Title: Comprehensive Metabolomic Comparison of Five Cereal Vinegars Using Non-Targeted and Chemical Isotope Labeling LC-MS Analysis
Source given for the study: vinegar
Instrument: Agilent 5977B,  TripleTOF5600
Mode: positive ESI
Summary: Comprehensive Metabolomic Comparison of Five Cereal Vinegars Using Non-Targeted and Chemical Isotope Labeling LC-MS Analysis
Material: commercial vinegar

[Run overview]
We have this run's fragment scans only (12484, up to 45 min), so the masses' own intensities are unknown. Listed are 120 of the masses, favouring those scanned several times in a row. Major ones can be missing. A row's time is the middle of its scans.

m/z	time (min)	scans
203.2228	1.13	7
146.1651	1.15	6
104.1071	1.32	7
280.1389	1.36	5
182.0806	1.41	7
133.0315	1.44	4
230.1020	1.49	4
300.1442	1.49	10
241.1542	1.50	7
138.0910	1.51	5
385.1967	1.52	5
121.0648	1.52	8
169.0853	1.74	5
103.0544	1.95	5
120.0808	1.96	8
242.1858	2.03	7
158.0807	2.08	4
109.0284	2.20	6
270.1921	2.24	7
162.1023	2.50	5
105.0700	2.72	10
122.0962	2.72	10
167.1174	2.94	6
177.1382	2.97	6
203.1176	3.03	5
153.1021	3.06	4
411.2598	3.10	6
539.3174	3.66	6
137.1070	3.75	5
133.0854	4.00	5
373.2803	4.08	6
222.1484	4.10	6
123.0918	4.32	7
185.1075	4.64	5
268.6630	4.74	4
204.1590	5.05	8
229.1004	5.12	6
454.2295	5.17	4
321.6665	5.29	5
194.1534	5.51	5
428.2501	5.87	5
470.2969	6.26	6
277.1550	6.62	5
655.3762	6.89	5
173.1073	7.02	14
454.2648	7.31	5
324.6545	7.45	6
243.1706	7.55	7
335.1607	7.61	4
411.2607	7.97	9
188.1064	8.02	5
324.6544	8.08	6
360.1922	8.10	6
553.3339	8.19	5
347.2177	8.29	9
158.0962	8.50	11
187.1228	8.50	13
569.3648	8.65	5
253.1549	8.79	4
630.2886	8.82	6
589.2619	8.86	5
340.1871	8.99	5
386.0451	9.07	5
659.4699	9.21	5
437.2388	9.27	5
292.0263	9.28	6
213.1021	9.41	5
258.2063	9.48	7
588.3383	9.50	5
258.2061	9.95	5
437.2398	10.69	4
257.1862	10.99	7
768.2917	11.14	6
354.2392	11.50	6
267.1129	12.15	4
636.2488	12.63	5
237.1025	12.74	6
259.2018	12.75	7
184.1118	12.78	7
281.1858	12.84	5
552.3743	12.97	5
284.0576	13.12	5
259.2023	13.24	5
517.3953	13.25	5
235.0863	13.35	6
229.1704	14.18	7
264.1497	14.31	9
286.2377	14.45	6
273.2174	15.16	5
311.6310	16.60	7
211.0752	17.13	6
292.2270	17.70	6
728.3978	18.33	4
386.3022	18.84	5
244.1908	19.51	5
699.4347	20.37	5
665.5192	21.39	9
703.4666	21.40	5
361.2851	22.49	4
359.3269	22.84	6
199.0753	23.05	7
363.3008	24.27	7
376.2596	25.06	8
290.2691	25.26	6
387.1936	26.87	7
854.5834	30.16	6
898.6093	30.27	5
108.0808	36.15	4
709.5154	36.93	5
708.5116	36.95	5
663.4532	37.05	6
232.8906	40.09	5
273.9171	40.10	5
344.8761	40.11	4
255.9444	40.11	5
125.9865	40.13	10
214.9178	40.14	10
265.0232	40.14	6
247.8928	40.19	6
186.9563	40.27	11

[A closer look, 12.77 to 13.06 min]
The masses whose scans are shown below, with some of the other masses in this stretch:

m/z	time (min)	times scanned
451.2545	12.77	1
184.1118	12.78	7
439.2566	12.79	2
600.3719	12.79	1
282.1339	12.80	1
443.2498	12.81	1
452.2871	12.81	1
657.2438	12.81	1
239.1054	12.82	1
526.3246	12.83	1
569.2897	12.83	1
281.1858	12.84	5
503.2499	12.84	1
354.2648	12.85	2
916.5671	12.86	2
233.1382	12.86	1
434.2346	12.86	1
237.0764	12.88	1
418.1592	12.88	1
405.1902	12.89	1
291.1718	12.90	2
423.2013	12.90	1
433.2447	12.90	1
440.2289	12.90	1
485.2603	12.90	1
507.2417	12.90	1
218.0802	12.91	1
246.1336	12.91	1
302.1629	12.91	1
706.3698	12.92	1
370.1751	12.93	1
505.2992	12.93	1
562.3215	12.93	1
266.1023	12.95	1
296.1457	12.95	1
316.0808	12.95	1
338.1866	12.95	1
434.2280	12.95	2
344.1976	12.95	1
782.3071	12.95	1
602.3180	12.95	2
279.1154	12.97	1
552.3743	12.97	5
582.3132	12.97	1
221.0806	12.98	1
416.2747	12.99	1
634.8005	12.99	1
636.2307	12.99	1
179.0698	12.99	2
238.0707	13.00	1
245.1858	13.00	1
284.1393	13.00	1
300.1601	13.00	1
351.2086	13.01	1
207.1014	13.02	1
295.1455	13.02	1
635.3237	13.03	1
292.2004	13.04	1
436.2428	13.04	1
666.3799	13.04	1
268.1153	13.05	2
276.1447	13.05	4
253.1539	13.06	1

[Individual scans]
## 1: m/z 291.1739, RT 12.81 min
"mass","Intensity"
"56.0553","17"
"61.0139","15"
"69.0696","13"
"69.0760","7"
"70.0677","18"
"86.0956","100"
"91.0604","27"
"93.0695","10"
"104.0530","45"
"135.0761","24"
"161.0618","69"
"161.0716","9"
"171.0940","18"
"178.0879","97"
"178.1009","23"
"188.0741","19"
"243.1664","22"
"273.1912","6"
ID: Best ion formula, uncertain: C13H27N2O3S+.

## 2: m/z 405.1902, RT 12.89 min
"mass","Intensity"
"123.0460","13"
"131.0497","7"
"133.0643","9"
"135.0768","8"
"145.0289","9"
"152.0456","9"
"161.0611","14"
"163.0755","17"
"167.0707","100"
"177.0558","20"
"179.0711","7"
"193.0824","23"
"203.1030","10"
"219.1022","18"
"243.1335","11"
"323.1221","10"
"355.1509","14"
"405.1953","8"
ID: Likely formula C22H28O7 ([M+H]+, ion C22H29O7+). (p = 0.77).
Annotated peaks:
  m/z 405.1953 C22H29O7+ (precursor)
  m/z 219.1022 C13H15O3+
  m/z 179.0711 C10H11O3+
  m/z 177.0558 C10H9O3+
  m/z 167.0707 C9H11O3+
  m/z 163.0755 C10H11O2+
  m/z 145.0289 C9H5O2+
  m/z 133.0643 C9H9O+
  m/z 131.0497 C9H7O+

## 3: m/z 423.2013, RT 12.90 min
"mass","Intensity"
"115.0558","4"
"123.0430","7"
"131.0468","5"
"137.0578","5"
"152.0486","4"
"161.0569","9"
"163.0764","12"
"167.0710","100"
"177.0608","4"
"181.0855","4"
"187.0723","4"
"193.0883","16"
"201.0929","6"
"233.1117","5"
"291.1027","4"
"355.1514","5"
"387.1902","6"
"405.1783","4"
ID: The ion is C22H31O8+. Another ion of the same compound would help confirm this. (p = 0.95).
Annotated peaks:
  m/z 355.1514 C21H23O5+
  m/z 291.1027 C19H15O3+
  m/z 167.0710 C9H11O3+
  m/z 163.0764 C10H11O2+
  m/z 123.0430 C7H7O2+

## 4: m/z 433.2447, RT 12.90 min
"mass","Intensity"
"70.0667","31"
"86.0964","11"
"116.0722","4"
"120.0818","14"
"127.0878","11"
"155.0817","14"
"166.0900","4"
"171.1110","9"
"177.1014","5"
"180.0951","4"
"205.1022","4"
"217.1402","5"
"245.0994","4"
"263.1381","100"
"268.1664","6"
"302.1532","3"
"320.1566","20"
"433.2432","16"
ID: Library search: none. No formula scored well. Fragments with one fitting formula: 127.0878 C6H11N2O+, 120.0818 C8H10N+, 86.0964 C5H12N+.

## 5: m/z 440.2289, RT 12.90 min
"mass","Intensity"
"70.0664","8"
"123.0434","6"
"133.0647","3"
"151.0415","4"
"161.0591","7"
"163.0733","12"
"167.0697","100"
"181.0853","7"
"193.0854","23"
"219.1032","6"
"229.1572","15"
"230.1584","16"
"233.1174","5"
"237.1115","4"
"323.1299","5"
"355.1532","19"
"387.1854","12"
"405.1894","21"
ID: Tentatively 5,5'-Dimethoxysecoisolariciresinol, COc1cc(CC(CO)C(CO)Cc2cc(OC)c(O)c(OC)c2)cc(OC)c1O (C22H30O8, [M+NH4]+). (p = 0.52). Likely class: Dibenzylbutane lignans.
Annotated peaks:
  m/z 405.1894 C22H29O7+
  m/z 355.1532 C21H23O5+
  m/z 323.1299 C20H19O4+
  m/z 233.1174 C14H17O3+
  m/z 229.1572 C16H21O+
  m/z 219.1032 C13H15O3+
  m/z 193.0854 C11H13O3+
  m/z 181.0853 C10H13O3+
  m/z 167.0697 C9H11O3+
  m/z 161.0591 C10H9O2+
  m/z 123.0434 C7H7O2+
Possible structures for C22H30O8 [M+NH4]+ (probability):
  5,5'-Dimethoxysecoisolariciresinol, COc1cc(CC(CO)C(CO)Cc2cc(OC)c(O)c(OC)c2)cc(OC)c1O: 52%
  other: 48%

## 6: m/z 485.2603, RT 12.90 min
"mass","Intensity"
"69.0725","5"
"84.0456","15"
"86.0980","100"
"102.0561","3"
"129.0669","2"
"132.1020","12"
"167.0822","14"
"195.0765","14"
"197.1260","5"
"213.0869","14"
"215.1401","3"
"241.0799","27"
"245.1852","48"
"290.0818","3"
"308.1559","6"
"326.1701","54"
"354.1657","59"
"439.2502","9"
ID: The ion is C22H37N4O8+. (p = 0.96). Likely class: Polypeptides.
Annotated peaks:
  m/z 354.1657 C16H24N3O6+
  m/z 326.1701 C15H24N3O5+
  m/z 245.1852 C12H25N2O3+
  m/z 213.0869 C9H13N2O4+
  m/z 195.0765 C9H11N2O3+
  m/z 167.0822 C8H11N2O2+
  m/z 132.1020 C6H14NO2+
  m/z 84.0456 C4H6NO+

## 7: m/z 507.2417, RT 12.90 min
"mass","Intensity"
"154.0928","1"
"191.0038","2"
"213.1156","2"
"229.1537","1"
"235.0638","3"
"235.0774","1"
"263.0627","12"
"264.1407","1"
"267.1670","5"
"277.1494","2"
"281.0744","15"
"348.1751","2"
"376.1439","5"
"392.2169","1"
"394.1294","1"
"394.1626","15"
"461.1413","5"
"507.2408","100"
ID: The ion is C22H36N4NaO8+. Another ion of the same compound would help confirm this. (p = 0.94).
Annotated peaks:
  m/z 507.2408 C22H36N4NaO8+ (precursor)
  m/z 235.0638 C4H12N4NaO6+
  m/z 213.1156 C14H15NO+•

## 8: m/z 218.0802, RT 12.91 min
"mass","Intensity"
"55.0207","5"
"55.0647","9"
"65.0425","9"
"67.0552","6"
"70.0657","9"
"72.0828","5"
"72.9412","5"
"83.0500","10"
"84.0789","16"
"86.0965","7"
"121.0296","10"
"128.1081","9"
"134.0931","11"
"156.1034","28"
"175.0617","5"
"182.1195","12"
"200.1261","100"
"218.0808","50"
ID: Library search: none. No formula scored well. Fragments with one fitting formula: 83.0500 C5H7O+, 70.0657 C4H8N+, 67.0552 C5H7+.

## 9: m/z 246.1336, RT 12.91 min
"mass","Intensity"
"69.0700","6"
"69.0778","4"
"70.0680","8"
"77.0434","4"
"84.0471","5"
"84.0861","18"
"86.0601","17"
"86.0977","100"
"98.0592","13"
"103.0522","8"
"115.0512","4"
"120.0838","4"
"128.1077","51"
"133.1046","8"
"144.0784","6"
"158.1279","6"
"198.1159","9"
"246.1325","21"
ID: Best ion formula, uncertain: C11H20NO5+. (p = 0.55).
Annotated peaks:
  m/z 246.1325 C11H20NO5+ (precursor)
  m/z 128.1077 C7H14NO+
  m/z 98.0592 C5H8NO+
  m/z 86.0977 C5H12N+
  m/z 86.0601 C4H8NO+
  m/z 69.0700 C5H9+
Possible structures for C11H19NO5 [M+H]+ (probability):
  2-(2-acetamido-4-methylpentanoyl)oxypropanoic acid, CC(=O)NC(CC(C)C)C(=O)OC(C)C(=O)O: 17%
  other: 83%

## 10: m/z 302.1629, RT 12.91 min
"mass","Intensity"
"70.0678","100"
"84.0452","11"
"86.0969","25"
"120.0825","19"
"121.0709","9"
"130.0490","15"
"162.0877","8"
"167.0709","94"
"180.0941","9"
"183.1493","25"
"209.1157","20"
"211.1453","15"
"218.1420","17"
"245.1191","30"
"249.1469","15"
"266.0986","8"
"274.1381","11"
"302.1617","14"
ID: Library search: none. No formula scored well. Fragments with one fitting formula: 86.0969 C5H12N+, 84.0452 C4H6NO+. Commonly read as 86.0969 (leucine or isoleucine immonium), though other structures fit.

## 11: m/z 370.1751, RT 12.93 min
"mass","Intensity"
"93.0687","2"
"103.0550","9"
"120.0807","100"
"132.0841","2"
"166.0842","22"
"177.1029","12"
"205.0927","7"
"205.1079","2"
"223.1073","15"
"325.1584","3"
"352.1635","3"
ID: [M+H]+ of C20H23N3O4; probably Phe-Gly-Phe, NC(Cc1ccccc1)C(=O)NCC(=O)NC(Cc1ccccc1)C(=O)O or a near isomer. (p = 0.77).
Annotated peaks:
  m/z 223.1073 C11H15N2O3+
  m/z 177.1029 C10H13N2O+
  m/z 120.0807 C8H10N+
  m/z 103.0550 C8H7+

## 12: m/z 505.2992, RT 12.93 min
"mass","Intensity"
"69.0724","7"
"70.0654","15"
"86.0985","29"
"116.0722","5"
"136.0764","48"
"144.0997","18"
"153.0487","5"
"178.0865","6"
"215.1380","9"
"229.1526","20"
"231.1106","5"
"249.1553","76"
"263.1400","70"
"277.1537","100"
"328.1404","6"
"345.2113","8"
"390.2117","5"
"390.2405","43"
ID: Likely formula C26H40N4O6 ([M+H]+, ion C26H41N4O6+). (p = 0.90).
Annotated peaks:
  m/z 390.2405 C21H32N3O4+
  m/z 345.2113 C15H29N4O5+
  m/z 277.1537 C15H21N2O3+
  m/z 263.1400 C14H19N2O3+
  m/z 249.1553 C9H21N4O4+
  m/z 215.1380 C10H19N2O3+
  m/z 178.0865 C10H12NO2+
  m/z 136.0764 C8H10NO+
  m/z 70.0654 C4H8N+

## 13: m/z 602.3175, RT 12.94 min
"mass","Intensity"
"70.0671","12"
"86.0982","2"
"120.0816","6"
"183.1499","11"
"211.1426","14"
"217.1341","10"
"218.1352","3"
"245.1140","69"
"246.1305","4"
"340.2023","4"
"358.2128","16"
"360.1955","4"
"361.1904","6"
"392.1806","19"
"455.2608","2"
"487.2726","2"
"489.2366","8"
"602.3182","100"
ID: Likely formula C30H43N5O8 ([M+H]+, ion C30H44N5O8+). (p = 0.99).
Annotated peaks:
  m/z 602.3182 C30H44N5O8+ (precursor)
  m/z 361.1904 C23H25N2O2+
  m/z 360.1955 C24H26NO2+
  m/z 358.2128 C20H28N3O3+
  m/z 340.2023 C20H26N3O2+
  m/z 245.1140 C10H17N2O5+
  m/z 217.1341 C13H17N2O+
  m/z 183.1499 C10H19N2O+
  m/z 120.0816 C8H10N+

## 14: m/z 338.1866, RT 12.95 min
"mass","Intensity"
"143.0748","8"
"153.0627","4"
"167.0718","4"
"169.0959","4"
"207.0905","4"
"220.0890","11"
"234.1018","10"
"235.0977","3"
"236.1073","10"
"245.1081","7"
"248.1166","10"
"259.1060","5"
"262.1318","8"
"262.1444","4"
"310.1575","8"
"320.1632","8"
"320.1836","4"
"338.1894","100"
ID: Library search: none. Ranked ion formulas (unconfirmed): C20H24N3O2+ 0.72. If right, neutral C20H23N3O2, [M+H]+. Assuming C20H24N3O2+: assigned product ions: 310.1575 C18H20N3O2+, 248.1166 C16H14N3+, 245.1081 C17H13N2+, 236.1073 C16H14NO+, 234.1018 C15H12N3+, 207.0905 C14H11N2+. Neutral losses: C2H4 to 310.1575.

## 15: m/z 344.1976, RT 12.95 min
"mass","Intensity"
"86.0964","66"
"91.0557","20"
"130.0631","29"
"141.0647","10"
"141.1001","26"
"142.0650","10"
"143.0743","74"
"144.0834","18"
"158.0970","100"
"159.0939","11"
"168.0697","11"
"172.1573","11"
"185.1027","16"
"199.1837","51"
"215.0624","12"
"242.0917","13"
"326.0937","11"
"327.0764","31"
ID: Best ion formula, uncertain: C19H26N3O3+.

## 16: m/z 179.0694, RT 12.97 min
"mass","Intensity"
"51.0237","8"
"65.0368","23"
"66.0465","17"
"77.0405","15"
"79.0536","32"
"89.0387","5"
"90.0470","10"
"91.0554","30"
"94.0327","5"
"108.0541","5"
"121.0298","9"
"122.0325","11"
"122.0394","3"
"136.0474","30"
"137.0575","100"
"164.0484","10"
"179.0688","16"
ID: Likely formula C10H10O3 ([M+H]+, ion C10H11O3+). Much of the strong signal is not assigned to this ion.

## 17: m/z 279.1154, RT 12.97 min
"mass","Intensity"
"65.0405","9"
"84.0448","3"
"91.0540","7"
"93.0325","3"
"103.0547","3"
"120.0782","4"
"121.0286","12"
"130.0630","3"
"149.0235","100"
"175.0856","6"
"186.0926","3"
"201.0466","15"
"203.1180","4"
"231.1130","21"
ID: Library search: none. No formula scored well. Neutral losses: CH4S to 231.1130. Fragments with one fitting formula: 91.0540 C7H7+.

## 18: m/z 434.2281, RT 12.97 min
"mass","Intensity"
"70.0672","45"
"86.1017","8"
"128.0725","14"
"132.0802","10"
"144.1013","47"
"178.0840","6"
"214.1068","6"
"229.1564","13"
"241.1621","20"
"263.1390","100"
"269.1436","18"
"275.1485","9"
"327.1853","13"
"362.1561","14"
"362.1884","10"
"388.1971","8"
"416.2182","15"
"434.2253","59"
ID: Likely formula C22H31N3O6 ([M+H]+, ion C22H32N3O6+). (p = 0.78).
Annotated peaks:
  m/z 434.2253 C22H32N3O6+ (precursor)
  m/z 416.2182 C22H30N3O5+
  m/z 362.1884 C22H24N3O2+
  m/z 327.1853 C20H25NO3+•
  m/z 275.1485 C13H23O6+
  m/z 263.1390 C14H19N2O3+
  m/z 229.1564 C11H21N2O3+
  m/z 214.1068 C10H16NO4+
  m/z 144.1013 C7H14NO2+
  m/z 132.0802 C9H10N+
Possible structures for C22H31N3O6 [M+H]+ (probability):
  CC(O)C(=O)NC(C(=O)N1CCCC1C(=O)NC(Cc1ccccc1)C(=O)O)C(C)C (in silico): 6%
  CC(C)C(=O)NC(C(=O)N1CCCC1C(=O)NC(Cc1ccccc1)C(=O)O)C(C)O (in silico): 6%
  O=C(CCCCCCC(=O)N1CCCC1C(=O)NC(Cc1ccccc1)C(=O)O)NO: 4%
  other: 84%

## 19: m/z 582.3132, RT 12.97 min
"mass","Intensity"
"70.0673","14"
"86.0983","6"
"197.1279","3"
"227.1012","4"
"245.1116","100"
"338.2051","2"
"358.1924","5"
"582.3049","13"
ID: Likely formula C27H43N5O9 ([M+H]+, ion C27H44N5O9+). (p = 0.91). Likely class: Polypeptides.
Annotated peaks:
  m/z 358.1924 C11H28N5O8+

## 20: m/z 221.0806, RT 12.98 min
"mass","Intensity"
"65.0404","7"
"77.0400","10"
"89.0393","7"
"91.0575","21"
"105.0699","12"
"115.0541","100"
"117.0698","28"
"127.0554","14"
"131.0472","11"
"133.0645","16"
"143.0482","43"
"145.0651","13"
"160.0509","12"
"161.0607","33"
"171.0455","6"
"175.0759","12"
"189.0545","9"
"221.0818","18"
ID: The ion is C12H13O4+. (p = 1.00).
Annotated peaks:
  m/z 221.0818 C12H13O4+ (precursor)
  m/z 189.0545 C11H9O3+
  m/z 175.0759 C11H11O2+
  m/z 161.0607 C10H9O2+
  m/z 160.0509 C10H8O2+•
  m/z 145.0651 C10H9O+
  m/z 143.0482 C10H7O+
  m/z 133.0645 C9H9O+
  m/z 127.0554 C10H7+
  m/z 117.0698 C9H9+
  m/z 115.0541 C9H7+
  m/z 105.0699 C8H9+
  m/z 89.0393 C7H5+

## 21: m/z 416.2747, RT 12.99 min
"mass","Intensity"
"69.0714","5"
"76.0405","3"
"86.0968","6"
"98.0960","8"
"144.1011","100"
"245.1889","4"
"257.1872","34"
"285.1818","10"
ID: Best ion formula, uncertain: C20H38N3O6+. (p = 0.69).
Annotated peaks:
  m/z 285.1818 C14H25N2O4+
  m/z 257.1872 C13H25N2O3+
  m/z 245.1889 C17H25O+
  m/z 144.1011 C7H14NO2+
  m/z 98.0960 C6H12N+
  m/z 86.0968 C5H12N+

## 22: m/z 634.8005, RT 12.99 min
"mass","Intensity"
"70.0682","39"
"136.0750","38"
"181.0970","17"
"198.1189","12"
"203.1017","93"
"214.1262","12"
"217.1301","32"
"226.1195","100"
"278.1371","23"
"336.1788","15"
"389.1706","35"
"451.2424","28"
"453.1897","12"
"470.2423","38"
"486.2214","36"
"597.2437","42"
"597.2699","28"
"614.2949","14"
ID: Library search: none. No formula scored well.

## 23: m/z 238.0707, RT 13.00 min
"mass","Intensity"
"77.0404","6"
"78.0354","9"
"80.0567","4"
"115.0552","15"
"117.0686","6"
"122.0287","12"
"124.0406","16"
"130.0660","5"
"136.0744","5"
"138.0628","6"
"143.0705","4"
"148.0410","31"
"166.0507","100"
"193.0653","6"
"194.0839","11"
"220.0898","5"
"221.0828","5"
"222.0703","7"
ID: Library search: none. No formula scored well. Fragments with one fitting formula: 130.0660 C9H8N+.

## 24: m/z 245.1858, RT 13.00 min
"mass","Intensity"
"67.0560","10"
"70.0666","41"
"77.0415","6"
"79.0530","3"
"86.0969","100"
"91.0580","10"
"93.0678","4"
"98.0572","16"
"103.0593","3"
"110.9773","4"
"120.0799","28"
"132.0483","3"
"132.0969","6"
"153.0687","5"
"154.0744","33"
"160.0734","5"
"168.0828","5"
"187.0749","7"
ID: Likely formula C12H24N2O3 ([M+H]+, ion C12H25N2O3+). (p = 0.85). Likely class: Carboxylic acids and derivatives. A better scan would help confirm this.
Annotated peaks:
  m/z 120.0799 C8H10N+
  m/z 86.0969 C5H12N+
Possible structures for C12H24N2O3 [M+H]+ (probability):
  Leucylleucine, CC(C)CC(N)C(=O)NC(CC(C)C)C(=O)O: 10%
  H-Leu-Ile-OH, CCC(C)C(NC(=O)C(N)CC(C)C)C(=O)O: 5%
  other: 85%

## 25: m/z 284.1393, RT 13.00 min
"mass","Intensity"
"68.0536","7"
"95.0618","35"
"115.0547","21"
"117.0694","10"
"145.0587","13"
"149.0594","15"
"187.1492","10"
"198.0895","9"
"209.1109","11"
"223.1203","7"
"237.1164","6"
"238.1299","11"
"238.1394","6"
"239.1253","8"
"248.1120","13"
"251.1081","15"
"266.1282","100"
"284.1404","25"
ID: Likely formula C16H17N3O2 ([M+H]+, ion C16H18N3O2+). (p = 0.93).
Annotated peaks:
  m/z 284.1404 C16H18N3O2+ (precursor)
  m/z 266.1282 C16H16N3O+
  m/z 149.0594 C9H9O2+
  m/z 117.0694 C9H9+
  m/z 115.0547 C9H7+

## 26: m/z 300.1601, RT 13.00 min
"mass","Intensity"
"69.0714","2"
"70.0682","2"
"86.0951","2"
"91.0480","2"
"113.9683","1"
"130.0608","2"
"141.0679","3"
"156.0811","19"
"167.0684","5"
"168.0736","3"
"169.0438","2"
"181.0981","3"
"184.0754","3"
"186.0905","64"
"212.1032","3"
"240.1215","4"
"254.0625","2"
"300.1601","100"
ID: Best ion formula, uncertain: C18H22NO3+. (p = 0.59).
Annotated peaks:
  m/z 300.1601 C18H22NO3+ (precursor)
  m/z 186.0905 C12H12NO+
  m/z 184.0754 C12H10NO+
  m/z 156.0811 C11H10N+

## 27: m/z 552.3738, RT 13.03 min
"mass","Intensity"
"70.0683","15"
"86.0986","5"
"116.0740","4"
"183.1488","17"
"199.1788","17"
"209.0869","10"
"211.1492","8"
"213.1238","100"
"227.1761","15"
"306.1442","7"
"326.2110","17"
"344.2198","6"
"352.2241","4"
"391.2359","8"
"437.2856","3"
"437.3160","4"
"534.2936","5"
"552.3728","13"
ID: Likely formula C28H49N5O6 ([M+H]+, ion C28H50N5O6+). (p = 0.95). Likely class: Polypeptides.
Annotated peaks:
  m/z 552.3728 C28H50N5O6+ (precursor)
  m/z 352.2241 C18H30N3O4+
  m/z 326.2110 C18H30O5+•
  m/z 306.1442 C15H20N3O4+
  m/z 227.1761 C12H23N2O2+
  m/z 213.1238 C10H17N2O3+
  m/z 211.1492 C16H19+
  m/z 209.0869 C5H13N4O5+
  m/z 183.1488 C10H19N2O+

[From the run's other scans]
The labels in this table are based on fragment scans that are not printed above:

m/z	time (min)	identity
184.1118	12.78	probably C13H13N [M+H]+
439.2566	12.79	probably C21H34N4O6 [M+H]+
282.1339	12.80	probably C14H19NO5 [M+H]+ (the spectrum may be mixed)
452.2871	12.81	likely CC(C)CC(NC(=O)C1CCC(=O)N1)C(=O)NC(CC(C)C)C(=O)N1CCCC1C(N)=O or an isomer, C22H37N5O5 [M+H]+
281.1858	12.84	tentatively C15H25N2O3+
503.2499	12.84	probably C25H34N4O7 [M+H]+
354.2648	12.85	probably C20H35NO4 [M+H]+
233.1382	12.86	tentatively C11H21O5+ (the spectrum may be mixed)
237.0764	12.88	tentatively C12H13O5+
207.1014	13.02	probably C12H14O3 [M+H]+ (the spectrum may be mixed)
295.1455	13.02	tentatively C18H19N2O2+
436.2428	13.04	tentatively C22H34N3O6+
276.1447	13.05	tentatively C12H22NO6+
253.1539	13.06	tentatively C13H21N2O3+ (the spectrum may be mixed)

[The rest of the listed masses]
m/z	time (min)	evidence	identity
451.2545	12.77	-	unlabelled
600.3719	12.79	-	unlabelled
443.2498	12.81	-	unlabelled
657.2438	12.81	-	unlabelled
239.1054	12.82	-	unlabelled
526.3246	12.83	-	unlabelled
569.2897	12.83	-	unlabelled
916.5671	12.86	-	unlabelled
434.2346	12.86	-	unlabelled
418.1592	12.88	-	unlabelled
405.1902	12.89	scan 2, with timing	probably [M+H-H2O]+ of the molecule that gives 440.2289 (tentatively 5,5'-Dimethoxysecoisolariciresinol)
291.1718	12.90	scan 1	tentatively C13H27N2O3S+
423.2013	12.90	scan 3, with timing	probably [M+H]+ of the molecule that gives 440.2289 (tentatively 5,5'-Dimethoxysecoisolariciresinol)
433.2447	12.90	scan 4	unlabelled
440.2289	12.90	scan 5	tentatively 5,5'-Dimethoxysecoisolariciresinol, C22H30O8 [M+NH4]+
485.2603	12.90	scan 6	C22H37N4O8+
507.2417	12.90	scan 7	probably C22H36N4NaO8+
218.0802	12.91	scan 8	unlabelled
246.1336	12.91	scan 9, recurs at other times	tentatively C11H20NO5+ (perhaps background, or a peak's tail)
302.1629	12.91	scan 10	unlabelled
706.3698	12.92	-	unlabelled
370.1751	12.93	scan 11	likely Phe-Gly-Phe or an isomer, C20H23N3O4 [M+H]+
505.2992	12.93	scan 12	probably C26H40N4O6 [M+H]+
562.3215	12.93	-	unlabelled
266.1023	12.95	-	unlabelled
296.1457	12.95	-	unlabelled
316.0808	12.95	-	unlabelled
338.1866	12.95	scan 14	unlabelled
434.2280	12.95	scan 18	probably C22H31N3O6 [M+H]+
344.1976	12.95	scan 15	tentatively C19H26N3O3+
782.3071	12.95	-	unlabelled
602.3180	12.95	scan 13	probably C30H43N5O8 [M+H]+
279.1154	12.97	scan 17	unlabelled
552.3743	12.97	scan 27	probably C28H49N5O6 [M+H]+
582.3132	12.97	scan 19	probably C27H43N5O9 [M+H]+
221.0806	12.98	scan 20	C12H13O4+
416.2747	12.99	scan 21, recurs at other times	tentatively C20H38N3O6+ (perhaps background, or a peak's tail)
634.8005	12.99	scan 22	unlabelled
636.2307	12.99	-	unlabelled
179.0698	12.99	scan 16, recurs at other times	probably C10H10O3 [M+H]+ (the spectrum may be mixed) (perhaps background, or a peak's tail)
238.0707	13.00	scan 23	unlabelled
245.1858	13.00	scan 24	probably C12H24N2O3 [M+H]+
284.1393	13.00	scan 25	probably C16H17N3O2 [M+H]+
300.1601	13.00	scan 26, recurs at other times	tentatively C18H22NO3+ (perhaps background, or a peak's tail)
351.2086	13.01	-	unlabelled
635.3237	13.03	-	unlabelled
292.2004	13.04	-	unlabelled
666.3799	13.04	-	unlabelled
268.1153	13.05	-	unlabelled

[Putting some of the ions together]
- At 12.90 min, 3 masses probably come from one molecule, tentatively 5,5'-Dimethoxysecoisolariciresinol (C22H30O8): 440.2289 [M+NH4]+, 423.2013 [M+H]+ and 405.1902 [M+H-H2O]+.